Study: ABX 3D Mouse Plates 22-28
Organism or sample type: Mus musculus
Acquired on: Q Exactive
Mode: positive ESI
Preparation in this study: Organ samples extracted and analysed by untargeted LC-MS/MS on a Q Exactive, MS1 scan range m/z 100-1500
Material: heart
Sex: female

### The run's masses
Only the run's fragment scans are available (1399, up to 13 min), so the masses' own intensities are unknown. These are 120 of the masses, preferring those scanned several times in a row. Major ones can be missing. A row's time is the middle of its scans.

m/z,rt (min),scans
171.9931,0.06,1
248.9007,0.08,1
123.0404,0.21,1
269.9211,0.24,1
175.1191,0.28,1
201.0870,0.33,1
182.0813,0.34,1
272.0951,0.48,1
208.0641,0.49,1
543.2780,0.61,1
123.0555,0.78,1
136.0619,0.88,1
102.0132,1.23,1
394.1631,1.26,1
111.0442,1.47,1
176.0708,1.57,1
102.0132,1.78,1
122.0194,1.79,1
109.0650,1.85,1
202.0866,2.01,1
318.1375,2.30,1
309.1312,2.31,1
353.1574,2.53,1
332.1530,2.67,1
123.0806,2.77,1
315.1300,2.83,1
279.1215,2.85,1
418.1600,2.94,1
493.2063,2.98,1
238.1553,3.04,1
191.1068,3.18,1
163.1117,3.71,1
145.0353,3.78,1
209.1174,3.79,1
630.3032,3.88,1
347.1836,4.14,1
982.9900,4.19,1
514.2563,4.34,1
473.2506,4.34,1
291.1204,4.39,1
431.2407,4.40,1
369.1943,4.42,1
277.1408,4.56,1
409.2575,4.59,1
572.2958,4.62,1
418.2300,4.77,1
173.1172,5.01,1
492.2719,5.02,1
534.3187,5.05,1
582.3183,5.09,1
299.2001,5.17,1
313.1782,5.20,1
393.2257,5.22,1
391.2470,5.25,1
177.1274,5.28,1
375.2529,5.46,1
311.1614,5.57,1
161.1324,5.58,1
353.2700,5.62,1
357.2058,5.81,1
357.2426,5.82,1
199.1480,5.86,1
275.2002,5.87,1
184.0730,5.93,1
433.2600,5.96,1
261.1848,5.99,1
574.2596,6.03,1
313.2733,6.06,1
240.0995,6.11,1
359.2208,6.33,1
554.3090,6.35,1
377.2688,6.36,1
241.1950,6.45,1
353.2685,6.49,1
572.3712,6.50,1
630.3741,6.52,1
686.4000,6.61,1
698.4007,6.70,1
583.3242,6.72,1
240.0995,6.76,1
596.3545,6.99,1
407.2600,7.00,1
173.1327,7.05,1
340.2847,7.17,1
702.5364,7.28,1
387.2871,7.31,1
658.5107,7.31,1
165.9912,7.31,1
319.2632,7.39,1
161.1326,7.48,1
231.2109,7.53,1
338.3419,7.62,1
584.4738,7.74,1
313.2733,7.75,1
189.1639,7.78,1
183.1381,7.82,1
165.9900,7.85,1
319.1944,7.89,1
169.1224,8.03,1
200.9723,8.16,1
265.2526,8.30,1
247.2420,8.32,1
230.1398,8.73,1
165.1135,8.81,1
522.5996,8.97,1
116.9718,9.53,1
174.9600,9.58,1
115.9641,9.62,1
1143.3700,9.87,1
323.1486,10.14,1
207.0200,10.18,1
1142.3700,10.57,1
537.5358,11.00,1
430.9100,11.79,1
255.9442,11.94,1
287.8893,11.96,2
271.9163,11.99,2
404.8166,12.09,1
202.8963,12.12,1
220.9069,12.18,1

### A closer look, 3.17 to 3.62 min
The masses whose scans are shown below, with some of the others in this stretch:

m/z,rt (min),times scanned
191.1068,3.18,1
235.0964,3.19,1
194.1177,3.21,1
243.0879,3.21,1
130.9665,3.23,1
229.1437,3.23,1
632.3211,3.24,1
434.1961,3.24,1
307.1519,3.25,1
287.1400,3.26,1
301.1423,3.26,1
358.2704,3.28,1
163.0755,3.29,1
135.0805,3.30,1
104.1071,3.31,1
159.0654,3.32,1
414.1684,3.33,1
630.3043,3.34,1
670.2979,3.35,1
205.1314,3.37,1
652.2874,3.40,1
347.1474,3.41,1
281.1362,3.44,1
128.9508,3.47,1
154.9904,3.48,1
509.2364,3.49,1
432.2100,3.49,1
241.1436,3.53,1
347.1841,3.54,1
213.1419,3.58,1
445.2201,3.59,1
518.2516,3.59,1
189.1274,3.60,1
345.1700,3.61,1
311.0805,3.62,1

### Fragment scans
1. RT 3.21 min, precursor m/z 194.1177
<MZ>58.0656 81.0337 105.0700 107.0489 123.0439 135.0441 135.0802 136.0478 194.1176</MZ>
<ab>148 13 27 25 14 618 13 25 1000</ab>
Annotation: [M]+ of C11H16NO2; best candidate, uncertain: (4-carboxyphenyl)methyl-trimethylazanium, C[N+](C)(C)Cc1ccc(C(=O)O)cc1.
Ranked candidates for C11H16NO2 [M]+: (4-carboxyphenyl)methyl-trimethylazanium, C[N+](C)(C)Cc1ccc(C(=O)O)cc1: 56%; (3-carboxyphenyl)methyl-trimethylazanium, C[N+](C)(C)Cc1cccc(C(=O)O)c1: 6%; other: 38%
Assigned peaks: m/z 58.0656 C3H8N+; m/z 105.0700 C8H9+; m/z 135.0441 C8H7O2+; m/z 194.1176 precursor

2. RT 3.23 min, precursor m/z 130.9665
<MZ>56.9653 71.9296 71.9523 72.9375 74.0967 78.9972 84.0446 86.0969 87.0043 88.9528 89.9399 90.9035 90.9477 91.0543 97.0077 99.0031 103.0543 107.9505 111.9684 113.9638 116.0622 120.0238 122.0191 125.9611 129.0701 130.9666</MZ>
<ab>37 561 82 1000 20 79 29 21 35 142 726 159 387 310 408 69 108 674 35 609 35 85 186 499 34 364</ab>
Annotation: Likely iron adduct ion: FeC2H5NO2+.

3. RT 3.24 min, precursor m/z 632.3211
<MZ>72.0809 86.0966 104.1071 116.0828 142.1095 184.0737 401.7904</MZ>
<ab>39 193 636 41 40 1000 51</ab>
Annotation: Small ions: 104.1071 C5H14NO+, 86.0966 C5H12N+. Ranked ion formulas (unconfirmed): C37H46NO8+ 0.26.

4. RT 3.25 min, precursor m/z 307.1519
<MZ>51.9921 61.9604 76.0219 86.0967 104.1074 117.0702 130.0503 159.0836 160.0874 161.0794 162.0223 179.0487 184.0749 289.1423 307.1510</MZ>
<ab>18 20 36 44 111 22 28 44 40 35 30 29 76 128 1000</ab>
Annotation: Neutral losses: H2O to 289.1423. Small ions: 130.0503 C5H8NO3+, 117.0702 C9H9+, 104.1074 C5H14NO+, 86.0967 C5H12N+.

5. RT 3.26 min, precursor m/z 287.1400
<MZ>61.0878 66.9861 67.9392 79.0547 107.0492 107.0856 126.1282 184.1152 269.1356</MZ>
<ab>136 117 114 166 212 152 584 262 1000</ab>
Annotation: Small ions: 107.0856 C8H11+, 107.0492 C7H7O+, 79.0547 C6H7+.

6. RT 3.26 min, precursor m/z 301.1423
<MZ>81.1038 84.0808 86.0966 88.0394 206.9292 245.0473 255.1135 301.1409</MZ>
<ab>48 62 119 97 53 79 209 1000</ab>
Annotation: Small ions: 88.0394 C3H6NO2+, 86.0966 C5H12N+, 84.0808 C5H10N+.

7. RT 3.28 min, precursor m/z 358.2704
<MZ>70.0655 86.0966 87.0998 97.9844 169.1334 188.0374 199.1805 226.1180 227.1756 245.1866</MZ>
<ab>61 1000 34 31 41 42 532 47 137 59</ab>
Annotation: C18H36N3O4+; most likely C18H35N3O4 as [M+H]+. No structure assigned.
Ranked candidates for C18H35N3O4 [M+H]+: Leu-leu-leu, CC(C)CC(N)C(=O)NC(CC(C)C)C(=O)NC(CC(C)C)C(=O)O: 15%; Ile-Ile-Ile, CCC(C)C(N)C(=O)NC(C(=O)NC(C(=O)O)C(C)CC)C(C)CC: 4%; other: 81%
Assigned peaks: m/z 70.0655 C4H8N+; m/z 86.0966 C5H12N+; m/z 169.1334 C9H17N2O+; m/z 199.1805 C11H23N2O+; m/z 227.1756 C12H23N2O2+; m/z 245.1866 C12H25N2O3+

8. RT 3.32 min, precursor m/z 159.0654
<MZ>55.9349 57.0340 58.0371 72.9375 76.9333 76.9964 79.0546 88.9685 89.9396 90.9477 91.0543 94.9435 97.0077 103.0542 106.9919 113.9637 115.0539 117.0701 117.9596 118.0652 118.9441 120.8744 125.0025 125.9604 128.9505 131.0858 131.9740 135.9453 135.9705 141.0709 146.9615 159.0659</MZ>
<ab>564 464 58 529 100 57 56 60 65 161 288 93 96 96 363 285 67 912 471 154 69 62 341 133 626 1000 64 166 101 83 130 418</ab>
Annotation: Tentative composition C7H11O4+. A better scan would help confirm this. Much of the strong signal is not assigned to this ion.

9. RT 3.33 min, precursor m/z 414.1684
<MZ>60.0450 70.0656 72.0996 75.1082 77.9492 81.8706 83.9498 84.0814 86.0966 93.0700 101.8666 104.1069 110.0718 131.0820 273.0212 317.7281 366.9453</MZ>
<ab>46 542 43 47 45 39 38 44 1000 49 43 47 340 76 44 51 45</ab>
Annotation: Small ions: 131.0820 C5H11N2O2+, 86.0966 C5H12N+, 70.0656 C4H8N+. Ranked ion formulas (unconfirmed): C18H28N3O6S+ 0.11.

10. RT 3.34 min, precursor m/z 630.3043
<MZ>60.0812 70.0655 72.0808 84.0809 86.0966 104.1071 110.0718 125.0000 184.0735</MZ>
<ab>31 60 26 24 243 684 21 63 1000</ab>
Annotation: Small ions: 104.1071 C5H14NO+, 86.0966 C5H12N+, 70.0655 C4H8N+.

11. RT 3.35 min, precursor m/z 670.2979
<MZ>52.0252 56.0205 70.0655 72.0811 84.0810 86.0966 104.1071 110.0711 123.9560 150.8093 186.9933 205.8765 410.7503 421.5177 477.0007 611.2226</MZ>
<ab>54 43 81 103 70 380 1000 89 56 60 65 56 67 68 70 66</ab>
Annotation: Small ions: 110.0711 C5H8N3+, 104.1071 C5H14NO+, 86.0966 C5H12N+, 84.0810 C5H10N+, 72.0811 C4H10N+, 70.0655 C4H8N+.

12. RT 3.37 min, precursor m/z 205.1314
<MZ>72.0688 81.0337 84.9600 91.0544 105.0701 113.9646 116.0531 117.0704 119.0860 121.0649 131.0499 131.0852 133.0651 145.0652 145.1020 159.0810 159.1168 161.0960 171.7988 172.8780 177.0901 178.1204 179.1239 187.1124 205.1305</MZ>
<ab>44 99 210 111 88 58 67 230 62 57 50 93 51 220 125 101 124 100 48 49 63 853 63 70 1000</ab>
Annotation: Tentative composition C10H18N2NaO+.
Assigned peaks: m/z 81.0337 C5H5O+; m/z 91.0544 C7H7+; m/z 105.0701 C8H9+; m/z 117.0704 C9H9+; m/z 119.0860 C9H11+; m/z 121.0649 C8H9O+; m/z 131.0852 C10H11+; m/z 178.1204 C9H17NNaO+; m/z 205.1305 precursor

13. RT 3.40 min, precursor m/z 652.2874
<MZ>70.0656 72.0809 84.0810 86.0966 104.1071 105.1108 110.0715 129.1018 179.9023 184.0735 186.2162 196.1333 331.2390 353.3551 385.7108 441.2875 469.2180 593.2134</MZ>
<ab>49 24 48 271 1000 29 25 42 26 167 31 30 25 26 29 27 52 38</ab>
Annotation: Small ions: 104.1071 C5H14NO+, 86.0966 C5H12N+.

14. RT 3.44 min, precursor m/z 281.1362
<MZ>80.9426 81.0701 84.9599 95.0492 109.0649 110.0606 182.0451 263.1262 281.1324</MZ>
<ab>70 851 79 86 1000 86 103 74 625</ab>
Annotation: Small ions: 110.0606 C6H8NO+, 109.0649 C7H9O+, 95.0492 C6H7O+, 81.0701 C6H9+.

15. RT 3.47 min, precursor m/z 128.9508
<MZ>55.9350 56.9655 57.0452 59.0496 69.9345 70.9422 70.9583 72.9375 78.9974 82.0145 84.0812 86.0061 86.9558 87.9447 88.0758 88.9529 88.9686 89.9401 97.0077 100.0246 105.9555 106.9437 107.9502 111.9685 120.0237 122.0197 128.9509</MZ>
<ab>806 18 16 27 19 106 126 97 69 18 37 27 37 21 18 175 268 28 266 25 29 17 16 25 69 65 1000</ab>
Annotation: Likely inorganic or metal-containing ion.

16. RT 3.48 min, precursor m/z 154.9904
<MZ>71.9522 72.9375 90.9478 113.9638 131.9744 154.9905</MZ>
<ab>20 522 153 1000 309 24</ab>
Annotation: Likely inorganic or metal-containing ion.

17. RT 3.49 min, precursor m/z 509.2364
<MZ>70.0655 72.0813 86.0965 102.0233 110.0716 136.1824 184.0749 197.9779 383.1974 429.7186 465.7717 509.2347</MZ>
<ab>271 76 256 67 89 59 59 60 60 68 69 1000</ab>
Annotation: Small ions: 86.0965 C5H12N+, 72.0813 C4H10N+, 70.0655 C4H8N+.

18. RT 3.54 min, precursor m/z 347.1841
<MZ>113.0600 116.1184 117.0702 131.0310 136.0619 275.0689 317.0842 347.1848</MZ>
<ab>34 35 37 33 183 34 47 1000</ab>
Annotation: Small ions: 136.0619 C5H6N5+, 117.0702 C9H9+, 116.1184 C5H14N3+, 113.0600 C6H9O2+.

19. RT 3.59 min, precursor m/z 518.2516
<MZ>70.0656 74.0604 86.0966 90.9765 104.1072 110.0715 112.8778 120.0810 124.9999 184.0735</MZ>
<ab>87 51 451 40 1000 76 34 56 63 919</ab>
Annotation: Tentative composition C24H41NO9P+. Likely class: Glycerophospholipids.
Assigned peaks: m/z 70.0656 C4H8N+; m/z 74.0604 C3H8NO+; m/z 86.0966 C5H12N+; m/z 104.1072 C5H14NO+; m/z 120.0810 C8H10N+; m/z 124.9999 C2H6O4P+; m/z 184.0735 C5H15NO4P+

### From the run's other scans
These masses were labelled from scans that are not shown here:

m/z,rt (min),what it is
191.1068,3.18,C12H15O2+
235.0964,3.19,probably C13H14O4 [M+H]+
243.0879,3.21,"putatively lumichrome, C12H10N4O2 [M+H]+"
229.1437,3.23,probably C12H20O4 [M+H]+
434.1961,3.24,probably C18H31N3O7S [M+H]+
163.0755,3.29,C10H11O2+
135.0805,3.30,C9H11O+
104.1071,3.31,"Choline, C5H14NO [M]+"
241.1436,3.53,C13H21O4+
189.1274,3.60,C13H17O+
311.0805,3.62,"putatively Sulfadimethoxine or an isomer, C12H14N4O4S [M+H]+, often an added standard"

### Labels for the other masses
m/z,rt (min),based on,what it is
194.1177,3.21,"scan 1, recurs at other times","tentatively (4-carboxyphenyl)methyl-trimethylazanium, C11H16NO2 [M]+, usually a lab contaminant (perhaps background, or a peak's tail)"
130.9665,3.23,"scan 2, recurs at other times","probably an iron adduct ion (perhaps background, or a peak's tail)"
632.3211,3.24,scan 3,no label
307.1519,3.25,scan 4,no label
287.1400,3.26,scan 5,no label
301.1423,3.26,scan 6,no label
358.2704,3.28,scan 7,probably C18H35N3O4 [M+H]+
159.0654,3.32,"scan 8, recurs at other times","tentatively C7H11O4+ (the spectrum may be mixed) (perhaps background, or a peak's tail)"
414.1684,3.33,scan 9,no label
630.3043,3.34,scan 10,no label
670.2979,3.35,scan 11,no label
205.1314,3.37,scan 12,tentatively C10H18N2NaO+
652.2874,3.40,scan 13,no label
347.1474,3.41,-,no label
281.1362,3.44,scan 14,no label
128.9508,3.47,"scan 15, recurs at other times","probably an inorganic or metal-containing ion (perhaps background, or a peak's tail)"
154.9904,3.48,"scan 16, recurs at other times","probably an inorganic or metal-containing ion (perhaps background, or a peak's tail)"
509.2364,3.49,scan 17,no label
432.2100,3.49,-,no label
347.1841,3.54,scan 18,no label
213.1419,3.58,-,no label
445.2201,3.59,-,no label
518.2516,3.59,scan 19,tentatively C24H41NO9P+
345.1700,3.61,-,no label